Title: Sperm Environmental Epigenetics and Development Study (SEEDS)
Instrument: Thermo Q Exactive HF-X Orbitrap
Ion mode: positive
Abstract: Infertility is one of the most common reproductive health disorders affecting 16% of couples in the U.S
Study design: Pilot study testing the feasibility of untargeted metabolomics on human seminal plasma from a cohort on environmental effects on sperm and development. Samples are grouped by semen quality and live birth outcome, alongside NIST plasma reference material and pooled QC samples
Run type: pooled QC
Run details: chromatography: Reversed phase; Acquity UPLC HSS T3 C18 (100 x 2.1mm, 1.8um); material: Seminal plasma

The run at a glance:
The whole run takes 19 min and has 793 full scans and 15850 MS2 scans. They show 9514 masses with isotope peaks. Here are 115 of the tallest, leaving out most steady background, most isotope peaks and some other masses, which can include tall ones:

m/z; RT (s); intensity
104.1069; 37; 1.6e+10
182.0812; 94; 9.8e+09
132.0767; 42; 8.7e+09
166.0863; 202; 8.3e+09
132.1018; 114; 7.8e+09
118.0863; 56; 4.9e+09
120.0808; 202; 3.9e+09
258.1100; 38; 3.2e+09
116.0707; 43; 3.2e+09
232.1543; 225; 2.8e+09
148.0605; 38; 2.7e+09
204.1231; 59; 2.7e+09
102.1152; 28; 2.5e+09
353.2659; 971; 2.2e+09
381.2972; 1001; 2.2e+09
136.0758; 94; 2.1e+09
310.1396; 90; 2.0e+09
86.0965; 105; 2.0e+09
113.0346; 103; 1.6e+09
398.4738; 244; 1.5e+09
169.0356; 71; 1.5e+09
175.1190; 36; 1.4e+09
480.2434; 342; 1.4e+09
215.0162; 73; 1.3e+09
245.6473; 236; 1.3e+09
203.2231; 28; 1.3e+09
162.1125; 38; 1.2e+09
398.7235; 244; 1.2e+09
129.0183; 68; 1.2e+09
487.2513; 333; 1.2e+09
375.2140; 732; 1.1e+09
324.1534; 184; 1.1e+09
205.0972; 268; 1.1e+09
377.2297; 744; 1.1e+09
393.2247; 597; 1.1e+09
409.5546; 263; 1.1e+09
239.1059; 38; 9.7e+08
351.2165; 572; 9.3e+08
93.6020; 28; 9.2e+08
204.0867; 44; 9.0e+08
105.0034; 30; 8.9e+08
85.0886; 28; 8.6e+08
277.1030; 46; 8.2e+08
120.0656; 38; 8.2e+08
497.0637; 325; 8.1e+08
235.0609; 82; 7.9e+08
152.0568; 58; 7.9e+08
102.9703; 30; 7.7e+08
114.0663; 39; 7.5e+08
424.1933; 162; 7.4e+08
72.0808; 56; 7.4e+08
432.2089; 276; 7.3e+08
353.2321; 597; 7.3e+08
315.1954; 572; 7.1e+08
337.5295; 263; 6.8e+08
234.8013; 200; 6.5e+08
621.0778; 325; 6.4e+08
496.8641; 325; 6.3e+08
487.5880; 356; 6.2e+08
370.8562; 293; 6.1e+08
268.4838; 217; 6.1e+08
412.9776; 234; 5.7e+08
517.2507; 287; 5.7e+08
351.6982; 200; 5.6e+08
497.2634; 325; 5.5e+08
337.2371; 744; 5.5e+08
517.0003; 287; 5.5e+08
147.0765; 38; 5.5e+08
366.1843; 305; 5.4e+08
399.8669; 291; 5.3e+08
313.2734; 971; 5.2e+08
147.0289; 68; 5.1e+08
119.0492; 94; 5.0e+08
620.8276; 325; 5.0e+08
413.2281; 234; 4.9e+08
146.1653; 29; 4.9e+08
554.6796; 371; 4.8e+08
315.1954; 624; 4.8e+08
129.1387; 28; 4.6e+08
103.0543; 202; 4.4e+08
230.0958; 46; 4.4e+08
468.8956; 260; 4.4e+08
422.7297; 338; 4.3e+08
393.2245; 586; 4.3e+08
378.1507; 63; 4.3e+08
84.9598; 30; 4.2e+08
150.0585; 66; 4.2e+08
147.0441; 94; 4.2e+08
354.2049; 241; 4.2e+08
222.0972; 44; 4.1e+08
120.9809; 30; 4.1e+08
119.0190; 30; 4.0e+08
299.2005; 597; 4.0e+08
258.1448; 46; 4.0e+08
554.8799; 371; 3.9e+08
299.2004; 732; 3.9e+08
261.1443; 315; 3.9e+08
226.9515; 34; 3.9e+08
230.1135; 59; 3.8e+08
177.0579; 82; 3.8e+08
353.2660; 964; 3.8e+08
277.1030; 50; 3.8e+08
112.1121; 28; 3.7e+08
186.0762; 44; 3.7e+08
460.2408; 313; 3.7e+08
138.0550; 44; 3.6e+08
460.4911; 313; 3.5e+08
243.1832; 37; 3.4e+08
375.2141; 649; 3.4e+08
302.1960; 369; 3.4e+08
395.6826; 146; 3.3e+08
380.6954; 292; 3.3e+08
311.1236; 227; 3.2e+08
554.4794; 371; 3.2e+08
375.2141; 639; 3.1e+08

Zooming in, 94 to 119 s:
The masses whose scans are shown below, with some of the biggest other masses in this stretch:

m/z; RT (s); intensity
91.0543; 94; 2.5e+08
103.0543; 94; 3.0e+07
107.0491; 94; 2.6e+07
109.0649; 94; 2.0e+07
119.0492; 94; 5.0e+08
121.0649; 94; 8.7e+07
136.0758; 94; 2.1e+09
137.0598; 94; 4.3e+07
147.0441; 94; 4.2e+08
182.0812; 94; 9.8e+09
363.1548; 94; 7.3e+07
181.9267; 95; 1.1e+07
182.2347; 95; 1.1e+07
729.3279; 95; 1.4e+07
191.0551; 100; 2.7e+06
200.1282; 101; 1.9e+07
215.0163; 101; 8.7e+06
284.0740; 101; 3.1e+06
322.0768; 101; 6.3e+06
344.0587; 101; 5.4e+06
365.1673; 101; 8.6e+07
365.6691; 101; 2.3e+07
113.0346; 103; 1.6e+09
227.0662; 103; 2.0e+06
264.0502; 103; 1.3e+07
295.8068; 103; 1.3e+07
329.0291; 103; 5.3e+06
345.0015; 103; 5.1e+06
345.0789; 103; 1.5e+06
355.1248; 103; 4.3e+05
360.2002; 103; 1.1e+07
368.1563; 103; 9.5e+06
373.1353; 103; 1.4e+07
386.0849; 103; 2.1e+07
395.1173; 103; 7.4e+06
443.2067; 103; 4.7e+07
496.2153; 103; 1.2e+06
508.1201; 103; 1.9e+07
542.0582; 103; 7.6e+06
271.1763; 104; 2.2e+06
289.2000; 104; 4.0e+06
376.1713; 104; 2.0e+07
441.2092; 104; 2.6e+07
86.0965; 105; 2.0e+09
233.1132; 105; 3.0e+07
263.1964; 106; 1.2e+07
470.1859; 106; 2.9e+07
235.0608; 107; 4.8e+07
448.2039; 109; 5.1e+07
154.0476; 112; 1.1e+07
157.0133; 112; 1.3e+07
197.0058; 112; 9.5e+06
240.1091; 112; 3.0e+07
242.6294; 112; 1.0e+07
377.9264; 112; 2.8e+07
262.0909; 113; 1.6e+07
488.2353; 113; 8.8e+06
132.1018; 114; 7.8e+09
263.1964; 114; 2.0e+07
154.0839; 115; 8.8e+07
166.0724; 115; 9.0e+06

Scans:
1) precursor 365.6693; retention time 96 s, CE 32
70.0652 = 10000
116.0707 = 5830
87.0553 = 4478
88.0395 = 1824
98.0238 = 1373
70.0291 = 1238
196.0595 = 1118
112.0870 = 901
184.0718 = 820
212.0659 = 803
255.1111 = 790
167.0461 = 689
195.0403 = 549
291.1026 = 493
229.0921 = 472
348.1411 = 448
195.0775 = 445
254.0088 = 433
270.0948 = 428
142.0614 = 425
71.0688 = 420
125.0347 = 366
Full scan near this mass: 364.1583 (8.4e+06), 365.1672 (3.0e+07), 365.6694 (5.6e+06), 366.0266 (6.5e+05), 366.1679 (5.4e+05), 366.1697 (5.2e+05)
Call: By mass alone: 116.0707 C5H10NO2+, 112.0870 C5H10N3+, 98.0238 C4H4NO2+, 88.0395 C3H6NO2+, 87.0553 C3H7N2O+, 70.0652 C4H8N+, 70.0291 C3H4NO+. Often a marker: 70.0652 (proline immonium); isomers are possible. No confident formula. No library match. The spectrum may be mixed.

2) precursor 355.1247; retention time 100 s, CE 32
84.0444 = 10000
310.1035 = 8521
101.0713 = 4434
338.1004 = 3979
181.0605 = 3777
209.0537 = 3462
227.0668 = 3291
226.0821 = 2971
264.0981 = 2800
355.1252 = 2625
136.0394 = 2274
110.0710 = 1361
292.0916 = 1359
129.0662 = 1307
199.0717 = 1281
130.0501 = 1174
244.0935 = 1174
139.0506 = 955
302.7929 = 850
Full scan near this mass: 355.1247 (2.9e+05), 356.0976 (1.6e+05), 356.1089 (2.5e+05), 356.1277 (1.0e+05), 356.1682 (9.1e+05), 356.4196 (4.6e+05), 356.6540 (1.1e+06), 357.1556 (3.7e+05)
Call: Composition C14H19N4O7+; not identified further. (p = 0.95).
Assigned peaks: 84.0444 = C4H6NO+; 101.0713 = C4H9N2O+; 110.0710 = C5H8N3+; 129.0662 = C5H9N2O2+; 130.0501 = C5H8NO3+; 136.0394 = C7H6NO2+; 139.0506 = C6H7N2O2+; 181.0605 = C8H9N2O3+; 199.0717 = C8H11N2O4+; 226.0821 = C9H12N3O4+; 227.0668 = C9H11N2O5+; 244.0935 = C9H14N3O5+; 264.0981 = C12H14N3O4+ (loss of C2H5NO3); 310.1035 = C13H16N3O6+ (loss of CH3NO); 355.1252 = C14H19N4O7+ precursor

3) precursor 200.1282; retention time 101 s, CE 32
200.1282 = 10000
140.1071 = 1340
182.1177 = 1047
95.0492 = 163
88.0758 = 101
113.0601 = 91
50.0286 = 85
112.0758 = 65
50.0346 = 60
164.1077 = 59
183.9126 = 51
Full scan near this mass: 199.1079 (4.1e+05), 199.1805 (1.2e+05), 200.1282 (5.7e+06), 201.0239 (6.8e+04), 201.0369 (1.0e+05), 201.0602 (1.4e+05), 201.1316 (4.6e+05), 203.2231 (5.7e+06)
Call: Likely formula C10H17NO3 ([M+H]+, ion C10H18NO3+). (p = 0.85).
Possible structures for C10H17NO3 [M+H]+ (probability): 15% O=C(O)CC1(O)CCN2CCCC2C1; 85% not listed
Assigned peaks: 88.0758 = C4H10NO+; 95.0492 = C6H7O+; 112.0758 = C6H10NO+ (loss of C4H8O2); 113.0601 = C6H9O2+ (loss of C4H9NO); 140.1071 = C8H14NO+ (loss of C2H4O2); 164.1077 = C10H14NO+ (loss of 2 H2O); 182.1177 = C10H16NO2+ (loss of H2O); 200.1282 = C10H18NO3+ precursor

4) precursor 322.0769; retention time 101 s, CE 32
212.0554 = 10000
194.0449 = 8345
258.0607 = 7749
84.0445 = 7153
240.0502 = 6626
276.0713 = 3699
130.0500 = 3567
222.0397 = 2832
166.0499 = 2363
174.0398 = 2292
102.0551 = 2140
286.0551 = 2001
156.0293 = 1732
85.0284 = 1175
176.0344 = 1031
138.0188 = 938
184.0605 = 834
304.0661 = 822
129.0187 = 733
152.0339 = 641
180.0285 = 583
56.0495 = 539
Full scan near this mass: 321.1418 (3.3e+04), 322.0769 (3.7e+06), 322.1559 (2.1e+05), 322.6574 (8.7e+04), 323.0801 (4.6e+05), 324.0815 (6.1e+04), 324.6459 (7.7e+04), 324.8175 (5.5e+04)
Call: Likely formula C11H15NO10 ([M+H]+, ion C11H16NO10+). (p = 0.99).
Possible structures for C11H15NO10 [M+H]+ (probability): 37% O=C(O)CCC(NC(=O)CC(O)(CC(=O)O)C(=O)O)C(=O)O; 11% O=C(O)CCC(NC(=O)C(O)(CC(=O)O)CC(=O)O)C(=O)O; 6% NC(CCC(=O)O)C(=O)OC(CC(=O)O)(CC(=O)O)C(=O)O; 46% not listed
Assigned peaks: 56.0495 = C3H6N+; 84.0445 = C4H6NO+; 85.0284 = C4H5O2+; 102.0551 = C4H8NO2+; 129.0187 = C5H5O4+; 130.0500 = C5H8NO3+; 138.0188 = C6H4NO3+; 152.0339 = C7H6NO3+; 156.0293 = C6H6NO4+; 166.0499 = C8H8NO3+; 174.0398 = C6H8NO5+; 176.0344 = C9H6NO3+; 180.0285 = C8H6NO4+; 184.0605 = C8H10NO4+; 194.0449 = C9H8NO4+; 212.0554 = C9H10NO5+; 222.0397 = C10H8NO5+; 240.0502 = C10H10NO6+; 258.0607 = C10H12NO7+ (loss of CH2O2 + H2O); 276.0713 = C10H14NO8+ (loss of CH2O2); 286.0551 = C11H12NO8+ (loss of 2 H2O); 304.0661 = C11H14NO9+ (loss of H2O)

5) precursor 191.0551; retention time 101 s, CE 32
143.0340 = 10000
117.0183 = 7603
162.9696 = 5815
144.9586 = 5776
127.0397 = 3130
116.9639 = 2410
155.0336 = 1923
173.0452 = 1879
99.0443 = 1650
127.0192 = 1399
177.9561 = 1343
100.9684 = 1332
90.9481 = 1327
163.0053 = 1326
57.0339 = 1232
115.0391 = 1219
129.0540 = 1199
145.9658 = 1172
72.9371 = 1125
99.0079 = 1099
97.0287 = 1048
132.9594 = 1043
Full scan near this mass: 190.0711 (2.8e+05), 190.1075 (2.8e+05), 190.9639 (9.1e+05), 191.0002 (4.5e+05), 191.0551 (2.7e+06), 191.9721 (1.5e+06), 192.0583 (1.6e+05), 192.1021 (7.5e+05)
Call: Composition C7H11O6+; not identified further. (p = 0.99).
Possible structures for C7H10O6 [M+H]+ (probability): 25% 3-Dehydroquinic acid, O=C1CC(O)(C(=O)O)CC(O)C1O; 11% 2,3,4,5-tetrahydroxy-5-(hydroxymethyl)cyclohex-2-en-1-one, O=C1CC(O)(CO)C(O)C(O)=C1O; 64% not listed
Assigned peaks: 57.0339 = C3H5O+; 97.0287 = C5H5O2+ (loss of C2H6O4); 99.0079 = C4H3O3+ (loss of C3H8O3); 99.0443 = C5H7O2+ (loss of C2H4O4); 115.0391 = C5H7O3+ (loss of C2H4O3); 117.0183 = C4H5O4+ (loss of C3H6O2); 127.0397 = C6H7O3+ (loss of CH2O2 + H2O); 129.0540 = C6H9O3+ (loss of CH2O3); 143.0340 = C6H7O4+ (loss of CH4O2); 155.0336 = C7H7O4+ (loss of 2 H2O); 173.0452 = C7H9O5+ (loss of H2O)

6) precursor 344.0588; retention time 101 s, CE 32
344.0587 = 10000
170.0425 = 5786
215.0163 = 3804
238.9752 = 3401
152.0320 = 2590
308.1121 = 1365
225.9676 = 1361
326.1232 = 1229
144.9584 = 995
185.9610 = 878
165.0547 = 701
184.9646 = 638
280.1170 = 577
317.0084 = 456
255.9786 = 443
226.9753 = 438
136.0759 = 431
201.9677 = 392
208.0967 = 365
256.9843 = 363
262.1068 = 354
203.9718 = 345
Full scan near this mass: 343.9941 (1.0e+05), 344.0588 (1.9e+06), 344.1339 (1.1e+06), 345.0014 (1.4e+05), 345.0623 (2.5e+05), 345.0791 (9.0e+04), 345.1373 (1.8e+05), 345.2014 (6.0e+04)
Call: Elutes with scan 4, and together they fit one molecule, C11H15NO10, as [M+H]+ there and [M+Na]+ here. That would make the ion C11H15NNaO10+.
Assigned peaks: 136.0759 = C8H10NO+; 152.0320 = C5H7NNaO3+; 165.0547 = C9H9O3+; 170.0425 = C5H9NNaO4+; 215.0163 = C6H8NaO7+; 344.0587 = C11H15NNaO10+ precursor

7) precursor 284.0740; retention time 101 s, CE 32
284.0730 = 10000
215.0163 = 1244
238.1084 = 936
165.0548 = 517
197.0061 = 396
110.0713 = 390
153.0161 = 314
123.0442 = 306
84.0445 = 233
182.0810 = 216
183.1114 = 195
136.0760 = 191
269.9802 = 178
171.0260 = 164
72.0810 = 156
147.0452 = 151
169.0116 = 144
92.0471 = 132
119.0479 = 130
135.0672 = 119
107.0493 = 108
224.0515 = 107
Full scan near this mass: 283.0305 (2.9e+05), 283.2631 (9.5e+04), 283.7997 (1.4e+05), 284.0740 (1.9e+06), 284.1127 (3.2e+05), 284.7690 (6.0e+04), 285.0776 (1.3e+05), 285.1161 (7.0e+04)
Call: Likely formula C10H15NO7 ([M+Na]+, ion C10H15NNaO7+). This scan alone may not settle the call. (p = 0.70).
Assigned peaks: 72.0810 = C4H10N+; 84.0445 = C4H6NO+; 92.0471 = C4H7NNa+; 107.0493 = C7H7O+; 123.0442 = C7H7O2+; 136.0760 = C8H10NO+; 147.0452 = C9H7O2+; 153.0161 = C5H6NaO4+; 165.0548 = C9H9O3+; 169.0116 = C5H6NaO5+; 171.0260 = C5H8NaO5+; 182.0810 = C9H12NO3+; 197.0061 = C6H6NaO6+ (loss of C4H9NO); 215.0163 = C6H8NaO7+ (loss of C4H7N); 284.0730 = C10H15NNaO7+ precursor

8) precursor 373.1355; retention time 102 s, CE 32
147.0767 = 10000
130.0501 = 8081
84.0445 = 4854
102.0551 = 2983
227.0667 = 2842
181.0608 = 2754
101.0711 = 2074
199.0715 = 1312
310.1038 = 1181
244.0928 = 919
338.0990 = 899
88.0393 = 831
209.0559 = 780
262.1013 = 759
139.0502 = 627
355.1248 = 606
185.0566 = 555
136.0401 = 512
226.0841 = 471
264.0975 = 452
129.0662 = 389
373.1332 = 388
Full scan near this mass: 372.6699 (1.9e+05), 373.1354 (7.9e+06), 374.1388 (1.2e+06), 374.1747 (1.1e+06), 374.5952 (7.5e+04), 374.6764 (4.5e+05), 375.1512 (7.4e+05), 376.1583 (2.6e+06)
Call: Composition C14H21N4O8+; not identified further. (p = 1.00).
Assigned peaks: 84.0445 = C4H6NO+; 88.0393 = C3H6NO2+; 101.0711 = C4H9N2O+; 102.0551 = C4H8NO2+; 130.0501 = C5H8NO3+; 136.0401 = C7H6NO2+; 139.0502 = C6H7N2O2+; 147.0767 = C5H11N2O3+; 181.0608 = C8H9N2O3+; 185.0566 = C7H9N2O4+; 199.0715 = C8H11N2O4+; 209.0559 = C9H9N2O4+; 227.0667 = C9H11N2O5+; 244.0928 = C9H14N3O5+; 264.0975 = C12H14N3O4+; 310.1038 = C13H16N3O6+ (loss of CH5NO2); 338.0990 = C14H16N3O7+ (loss of H2O + NH3); 355.1248 = C14H19N4O7+ (loss of H2O); 373.1332 = C14H21N4O8+ precursor

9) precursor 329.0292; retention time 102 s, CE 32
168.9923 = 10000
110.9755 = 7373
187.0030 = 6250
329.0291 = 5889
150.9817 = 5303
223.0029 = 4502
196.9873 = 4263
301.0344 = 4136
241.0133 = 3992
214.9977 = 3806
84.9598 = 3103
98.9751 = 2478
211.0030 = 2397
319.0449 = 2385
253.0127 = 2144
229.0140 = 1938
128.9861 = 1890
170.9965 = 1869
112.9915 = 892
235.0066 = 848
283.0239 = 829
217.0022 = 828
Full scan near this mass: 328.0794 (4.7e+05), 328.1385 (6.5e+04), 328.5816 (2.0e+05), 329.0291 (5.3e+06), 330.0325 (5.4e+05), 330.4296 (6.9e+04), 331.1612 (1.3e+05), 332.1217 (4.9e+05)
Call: Probably not a sample metabolite as such: calcium adduct ion, CaC10H13N2O8+. (p = 0.76)

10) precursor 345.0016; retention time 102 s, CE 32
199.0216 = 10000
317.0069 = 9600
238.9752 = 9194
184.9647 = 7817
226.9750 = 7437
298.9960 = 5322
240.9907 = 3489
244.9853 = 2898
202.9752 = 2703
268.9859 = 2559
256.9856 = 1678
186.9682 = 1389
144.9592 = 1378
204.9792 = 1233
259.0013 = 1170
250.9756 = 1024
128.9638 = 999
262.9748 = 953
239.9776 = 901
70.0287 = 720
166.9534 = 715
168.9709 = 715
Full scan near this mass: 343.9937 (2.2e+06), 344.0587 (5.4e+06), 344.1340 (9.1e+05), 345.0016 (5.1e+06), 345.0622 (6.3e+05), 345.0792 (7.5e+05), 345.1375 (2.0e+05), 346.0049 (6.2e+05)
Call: Likely inorganic or metal-containing ion. (p = 0.80)

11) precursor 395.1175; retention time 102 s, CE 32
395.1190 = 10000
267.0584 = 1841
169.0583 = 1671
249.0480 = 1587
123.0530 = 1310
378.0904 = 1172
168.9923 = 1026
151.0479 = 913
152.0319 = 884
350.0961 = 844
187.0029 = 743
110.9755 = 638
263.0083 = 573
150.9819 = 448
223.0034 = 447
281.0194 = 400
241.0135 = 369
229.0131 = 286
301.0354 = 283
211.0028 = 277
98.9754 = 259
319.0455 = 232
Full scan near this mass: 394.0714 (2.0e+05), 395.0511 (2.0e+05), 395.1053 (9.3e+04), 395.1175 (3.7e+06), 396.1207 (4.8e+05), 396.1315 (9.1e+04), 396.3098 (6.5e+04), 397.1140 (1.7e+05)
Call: Comes out with scan 8, and together they fit one molecule, C14H20N4O8, as [M+H]+ there and [M+Na]+ here. So this ion is probably C14H20N4NaO8+.
Possible structures for C14H20N4O8 [M+Na]+ (probability): 13% NC(=O)CCC(NC(=O)C(CC(=O)O)NC(=O)C1CCC(=O)N1)C(=O)O (in silico); 87% not listed
Assigned peaks: 123.0530 = C4H8N2NaO+; 151.0479 = C5H8N2NaO2+; 152.0319 = C5H7NNaO3+; 169.0583 = C5H10N2NaO3+; 249.0480 = C9H10N2NaO5+; 267.0584 = C9H12N2NaO6+; 350.0961 = C13H17N3NaO7+ (loss of CH3NO); 378.0904 = C14H17N3NaO8+ (loss of NH3); 395.1190 = C14H20N4NaO8+ precursor

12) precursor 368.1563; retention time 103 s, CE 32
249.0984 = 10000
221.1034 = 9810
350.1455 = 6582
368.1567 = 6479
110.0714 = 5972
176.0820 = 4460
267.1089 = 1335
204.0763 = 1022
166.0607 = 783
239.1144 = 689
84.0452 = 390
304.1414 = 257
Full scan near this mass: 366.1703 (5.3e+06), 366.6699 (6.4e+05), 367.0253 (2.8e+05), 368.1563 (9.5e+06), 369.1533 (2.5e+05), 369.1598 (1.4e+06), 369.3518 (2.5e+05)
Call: Composition C15H22N5O6+; not identified further. (p = 1.00).
Possible structures (probability): 18% CC(O)C(NC(=O)C(Cc1cnc[nH]1)NC(=O)C(N)CCC(=O)O)C(=O)O as [M+H-H2O]+; 3% O=C1CCC(C(=O)NC(Cc2cnc[nH]2)C(=O)NC(CCO)C(=O)O)N1 as [M+H]+ (in silico); 79% not listed
Assigned peaks: 110.0714 = C5H8N3+; 166.0607 = C7H8N3O2+; 176.0820 = C9H10N3O+; 204.0763 = C10H10N3O2+; 221.1034 = C10H13N4O2+; 239.1144 = C10H15N4O3+; 249.0984 = C11H13N4O3+; 267.1089 = C11H15N4O4+; 350.1455 = C15H20N5O5+ (loss of H2O); 368.1567 = C15H22N5O6+ precursor

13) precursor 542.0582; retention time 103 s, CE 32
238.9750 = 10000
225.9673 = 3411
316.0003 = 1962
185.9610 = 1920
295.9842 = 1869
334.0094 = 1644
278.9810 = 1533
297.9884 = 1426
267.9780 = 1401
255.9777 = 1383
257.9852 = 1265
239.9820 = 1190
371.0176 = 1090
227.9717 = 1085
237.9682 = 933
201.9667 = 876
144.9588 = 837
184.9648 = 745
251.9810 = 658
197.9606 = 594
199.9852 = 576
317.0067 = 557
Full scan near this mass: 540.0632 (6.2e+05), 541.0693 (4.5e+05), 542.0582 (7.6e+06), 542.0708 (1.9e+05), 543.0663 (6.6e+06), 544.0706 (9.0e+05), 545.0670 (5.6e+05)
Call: Likely inorganic or metal-containing ion. (p = 0.80)

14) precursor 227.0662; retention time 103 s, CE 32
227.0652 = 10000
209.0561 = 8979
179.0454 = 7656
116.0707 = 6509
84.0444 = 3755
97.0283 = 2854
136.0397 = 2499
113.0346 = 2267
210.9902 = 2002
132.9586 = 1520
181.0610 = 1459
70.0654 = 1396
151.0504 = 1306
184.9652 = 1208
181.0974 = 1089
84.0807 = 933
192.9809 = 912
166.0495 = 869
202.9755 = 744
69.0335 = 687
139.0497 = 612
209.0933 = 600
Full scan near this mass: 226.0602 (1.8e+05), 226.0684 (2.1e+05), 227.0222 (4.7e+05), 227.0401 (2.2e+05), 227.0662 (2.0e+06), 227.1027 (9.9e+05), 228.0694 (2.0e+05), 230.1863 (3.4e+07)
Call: Comes out with scan 8, whose fragments include this mass, so it may be a piece formed before the scan. Going by this scan only: Composition C9H11N2O5+; not identified further. (p = 1.00).
Assigned peaks: 69.0335 = C4H5O+; 70.0654 = C4H8N+; 84.0444 = C4H6NO+; 97.0283 = C5H5O2+; 113.0346 = C4H5N2O2+; 136.0397 = C7H6NO2+ (loss of C2H5NO3); 139.0497 = C6H7N2O2+ (loss of C3H4O3); 151.0504 = C7H7N2O2+ (loss of C2H4O3); 166.0495 = C8H8NO3+ (loss of CH3NO2); 179.0454 = C8H7N2O3+ (loss of CH4O2); 181.0610 = C8H9N2O3+ (loss of CH2O2); 209.0561 = C9H9N2O4+ (loss of H2O); 227.0652 = C9H11N2O5+ precursor

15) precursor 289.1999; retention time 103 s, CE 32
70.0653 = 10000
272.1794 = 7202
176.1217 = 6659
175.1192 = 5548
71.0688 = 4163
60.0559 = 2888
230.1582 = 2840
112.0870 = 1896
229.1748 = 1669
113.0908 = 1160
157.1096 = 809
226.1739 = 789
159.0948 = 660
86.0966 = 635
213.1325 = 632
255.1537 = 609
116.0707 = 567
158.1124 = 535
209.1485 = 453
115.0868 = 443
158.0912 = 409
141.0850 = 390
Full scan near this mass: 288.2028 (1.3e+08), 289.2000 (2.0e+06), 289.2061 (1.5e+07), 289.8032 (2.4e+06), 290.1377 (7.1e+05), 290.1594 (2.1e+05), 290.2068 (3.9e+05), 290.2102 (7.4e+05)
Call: By mass alone: 112.0870 C5H10N3+, 86.0966 C5H12N+, 70.0653 C4H8N+. Often a marker: 70.0653 (proline immonium); isomers are possible. No confident formula. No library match. The spectrum may be mixed.

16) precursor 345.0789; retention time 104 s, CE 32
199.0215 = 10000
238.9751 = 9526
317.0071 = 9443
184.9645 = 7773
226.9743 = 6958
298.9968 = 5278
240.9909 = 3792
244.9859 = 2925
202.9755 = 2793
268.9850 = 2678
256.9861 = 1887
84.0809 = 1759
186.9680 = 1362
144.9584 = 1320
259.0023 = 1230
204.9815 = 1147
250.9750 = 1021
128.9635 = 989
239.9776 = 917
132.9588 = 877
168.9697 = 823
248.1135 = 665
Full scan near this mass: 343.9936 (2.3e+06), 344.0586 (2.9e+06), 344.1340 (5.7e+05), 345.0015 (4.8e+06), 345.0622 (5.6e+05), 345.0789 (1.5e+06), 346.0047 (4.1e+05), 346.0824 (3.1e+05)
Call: Probably not a sample metabolite as such: iron adduct ion, FeC17H21O4+. (p = 0.76) The spectrum may be mixed.

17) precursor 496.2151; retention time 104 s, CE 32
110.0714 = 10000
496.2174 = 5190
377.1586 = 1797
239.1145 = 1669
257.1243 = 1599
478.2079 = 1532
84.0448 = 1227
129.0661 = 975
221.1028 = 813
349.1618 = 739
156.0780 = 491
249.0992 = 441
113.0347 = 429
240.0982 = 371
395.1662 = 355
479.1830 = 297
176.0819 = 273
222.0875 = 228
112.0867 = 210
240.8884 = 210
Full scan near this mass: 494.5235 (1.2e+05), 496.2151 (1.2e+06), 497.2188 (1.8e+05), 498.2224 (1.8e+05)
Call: Likely formula C20H29N7O8 ([M+H]+, ion C20H30N7O8+). (p = 0.94). Class: Polypeptides.
Possible structures for C20H29N7O8 [M+H]+ (probability): 11% CC(O)C(NC(=O)C(Cc1cnc[nH]1)NC(=O)C(CCC(N)=O)NC(=O)C1CCC(=O)N1)C(=O)O (in silico); 89% not listed
Assigned peaks: 84.0448 = C4H6NO+; 110.0714 = C5H8N3+; 113.0347 = C4H5N2O2+; 129.0661 = C5H9N2O2+; 239.1145 = C10H15N4O3+; 249.0992 = C11H13N4O3+; 496.2174 = C20H30N7O8+ precursor

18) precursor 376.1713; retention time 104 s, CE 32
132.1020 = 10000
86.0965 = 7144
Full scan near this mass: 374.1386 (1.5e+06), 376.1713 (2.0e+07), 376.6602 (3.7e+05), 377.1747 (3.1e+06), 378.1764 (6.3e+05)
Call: Candidate ion formulas, none certain: C15H26N3O8+, score 0.87. Top candidate: [M+H]+ of C15H25N3O8. Assuming C15H26N3O8+: assigned ions: 132.1020 C6H14NO2+, 86.0965 C5H12N+. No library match.

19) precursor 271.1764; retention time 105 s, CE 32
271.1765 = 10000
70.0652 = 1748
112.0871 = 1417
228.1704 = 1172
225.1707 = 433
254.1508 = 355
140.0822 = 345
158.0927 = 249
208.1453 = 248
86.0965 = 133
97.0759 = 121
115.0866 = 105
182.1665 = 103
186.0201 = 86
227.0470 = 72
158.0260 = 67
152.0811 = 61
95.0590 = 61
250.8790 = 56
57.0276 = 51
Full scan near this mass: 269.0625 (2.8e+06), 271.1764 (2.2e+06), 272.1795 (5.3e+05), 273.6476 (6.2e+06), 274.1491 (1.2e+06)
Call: Composition C12H23N4O3+; not identified further. (p = 0.99).
Assigned peaks: 70.0652 = C4H8N+; 86.0965 = C5H12N+; 97.0759 = C5H9N2+; 112.0871 = C5H10N3+; 115.0866 = C5H11N2O+; 140.0822 = C6H10N3O+; 158.0927 = C6H12N3O2+; 208.1453 = C11H18N3O+ (loss of CH5NO2); 225.1707 = C11H21N4O+ (loss of CH2O2); 228.1704 = C11H22N3O2+ (loss of HNCO); 254.1508 = C12H20N3O3+ (loss of NH3); 271.1765 = C12H23N4O3+ precursor

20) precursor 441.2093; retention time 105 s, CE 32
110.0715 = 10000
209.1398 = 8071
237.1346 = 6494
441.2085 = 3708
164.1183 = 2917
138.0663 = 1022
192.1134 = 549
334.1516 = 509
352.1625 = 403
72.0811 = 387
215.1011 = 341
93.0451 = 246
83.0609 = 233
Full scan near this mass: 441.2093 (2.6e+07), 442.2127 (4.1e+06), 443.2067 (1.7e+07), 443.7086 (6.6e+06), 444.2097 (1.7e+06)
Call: Likely formula C18H28N6O7 ([M+H]+, ion C18H29N6O7+). (p = 1.00).
Possible structures for C18H28N6O7 [M+H]+ (probability): 21% CC(NC(=O)C(CC(=O)O)NC(=O)C(NC(=O)C(N)Cc1cnc[nH]1)C(C)C)C(=O)O (in silico); 79% not listed
Assigned peaks: 110.0715 = C5H8N3+; 138.0663 = C6H8N3O+; 164.1183 = C9H14N3+; 192.1134 = C10H14N3O+; 209.1398 = C10H17N4O+; 237.1346 = C11H17N4O2+; 334.1516 = C15H20N5O4+; 352.1625 = C15H22N5O5+ (loss of C3H7NO2); 441.2085 = C18H29N6O7+ precursor

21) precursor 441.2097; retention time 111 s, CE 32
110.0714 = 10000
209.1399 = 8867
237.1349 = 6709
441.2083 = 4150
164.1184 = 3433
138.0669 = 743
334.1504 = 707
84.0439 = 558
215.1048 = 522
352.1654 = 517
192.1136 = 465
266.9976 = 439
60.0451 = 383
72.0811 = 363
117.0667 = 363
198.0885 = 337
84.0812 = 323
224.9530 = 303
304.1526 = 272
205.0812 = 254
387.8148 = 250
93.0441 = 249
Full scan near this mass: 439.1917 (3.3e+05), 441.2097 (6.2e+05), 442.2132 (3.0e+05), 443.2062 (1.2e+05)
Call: By mass alone: 164.1184 C9H14N3+, 110.0714 C5H8N3+, 84.0439 C4H6NO+. Often a marker: 110.0714 (histidine immonium); isomers are possible. No confident formula. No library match.

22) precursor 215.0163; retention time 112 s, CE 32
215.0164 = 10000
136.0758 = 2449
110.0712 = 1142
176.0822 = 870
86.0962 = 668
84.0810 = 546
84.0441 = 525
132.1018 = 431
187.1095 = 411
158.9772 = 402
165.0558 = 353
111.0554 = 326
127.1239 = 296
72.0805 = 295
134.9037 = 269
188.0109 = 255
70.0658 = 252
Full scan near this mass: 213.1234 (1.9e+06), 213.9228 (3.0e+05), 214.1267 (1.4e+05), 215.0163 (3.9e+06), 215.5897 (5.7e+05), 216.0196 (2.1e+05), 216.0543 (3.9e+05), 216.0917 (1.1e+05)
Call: No confident formula. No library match.

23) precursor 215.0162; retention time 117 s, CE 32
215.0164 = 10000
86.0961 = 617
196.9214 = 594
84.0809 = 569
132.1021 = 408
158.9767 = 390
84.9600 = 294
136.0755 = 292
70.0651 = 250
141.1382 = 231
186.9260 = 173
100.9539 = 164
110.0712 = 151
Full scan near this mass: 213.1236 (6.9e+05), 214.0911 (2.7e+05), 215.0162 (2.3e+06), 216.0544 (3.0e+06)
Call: Likely inorganic or metal-containing ion. This scan alone may not settle the call. (p = 0.78)

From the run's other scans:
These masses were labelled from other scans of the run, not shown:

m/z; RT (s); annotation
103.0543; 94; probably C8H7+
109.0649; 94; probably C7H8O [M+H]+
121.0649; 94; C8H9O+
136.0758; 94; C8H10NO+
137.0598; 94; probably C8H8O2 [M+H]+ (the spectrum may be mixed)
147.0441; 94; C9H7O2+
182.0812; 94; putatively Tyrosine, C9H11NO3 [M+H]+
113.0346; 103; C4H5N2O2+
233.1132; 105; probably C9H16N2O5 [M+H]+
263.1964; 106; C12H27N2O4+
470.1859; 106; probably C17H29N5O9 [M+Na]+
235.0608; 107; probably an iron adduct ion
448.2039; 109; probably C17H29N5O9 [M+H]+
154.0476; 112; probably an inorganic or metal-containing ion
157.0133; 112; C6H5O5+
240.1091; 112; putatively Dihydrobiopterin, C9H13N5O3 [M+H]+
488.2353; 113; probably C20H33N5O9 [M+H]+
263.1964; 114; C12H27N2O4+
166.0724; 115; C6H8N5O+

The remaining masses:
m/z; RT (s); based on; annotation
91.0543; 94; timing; probably [M+H-H2O]+ of the molecule that gives 109.0649 (C7H8O)
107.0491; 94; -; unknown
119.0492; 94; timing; probably [M+H-H2O]+ of the molecule that gives 137.0598 (C8H8O2)
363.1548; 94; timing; probably [2M+H]+ of the molecule that gives 182.0812 (putatively Tyrosine)
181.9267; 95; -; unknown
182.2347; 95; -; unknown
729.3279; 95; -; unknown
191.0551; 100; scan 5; C7H11O6+
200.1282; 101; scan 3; probably C10H17NO3 [M+H]+
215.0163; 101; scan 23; probably an inorganic or metal-containing ion
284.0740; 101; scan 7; probably C10H15NO7 [M+Na]+
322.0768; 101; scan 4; probably C11H15NO10 [M+H]+
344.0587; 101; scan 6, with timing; probably [M+Na]+ of the molecule that gives 322.0768 (C11H15NO10)
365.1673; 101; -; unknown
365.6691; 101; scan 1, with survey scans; probably an isotope peak of 365.1673
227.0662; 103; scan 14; C9H11N2O5+
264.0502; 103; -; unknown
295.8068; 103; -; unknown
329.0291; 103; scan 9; probably a calcium adduct ion
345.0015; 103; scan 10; probably an inorganic or metal-containing ion
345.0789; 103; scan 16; probably an iron adduct ion
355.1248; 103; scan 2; C14H19N4O7+
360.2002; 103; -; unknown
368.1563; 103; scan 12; C15H22N5O6+
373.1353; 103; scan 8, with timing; probably [M+H]+ of the molecule that gives 395.1173 (C14H20N4O8)
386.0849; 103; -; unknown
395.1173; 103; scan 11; probably C14H20N4O8 [M+Na]+
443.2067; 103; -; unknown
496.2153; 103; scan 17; probably C20H29N7O8 [M+H]+
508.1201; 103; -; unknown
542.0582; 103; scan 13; probably an inorganic or metal-containing ion
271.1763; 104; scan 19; C12H23N4O3+
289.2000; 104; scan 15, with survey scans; probably an isotope peak of 288.2029
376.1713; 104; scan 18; unknown
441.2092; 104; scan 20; probably C18H28N6O7 [M+H]+
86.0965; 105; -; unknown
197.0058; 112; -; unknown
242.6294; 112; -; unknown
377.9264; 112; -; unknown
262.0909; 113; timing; probably [M+Na]+ of the molecule that gives 240.1091 (putatively Dihydrobiopterin)
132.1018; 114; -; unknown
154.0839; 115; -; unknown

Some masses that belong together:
- At 94 s, 2 masses probably come from one molecule, putatively Tyrosine (C9H11NO3): 182.0812 [M+H]+ and 363.1548 [2M+H]+.
- At 94 s, 2 masses probably come from one molecule, C8H8O2: 137.0598 [M+H]+ and 119.0492 [M+H-H2O]+.
- At 94 s, 2 masses probably come from one molecule, C7H8O: 109.0649 [M+H]+ and 91.0543 [M+H-H2O]+.
- At 101 s, 2 masses probably come from one molecule, C11H15NO10: 322.0768 [M+H]+ and 344.0587 [M+Na]+.
- At 103 s, 2 masses probably come from one molecule, C14H20N4O8: 395.1173 [M+Na]+ and 373.1353 [M+H]+.
- At 112 s, 2 masses probably come from one molecule, putatively Dihydrobiopterin (C9H13N5O3): 240.1091 [M+H]+ and 262.0909 [M+Na]+.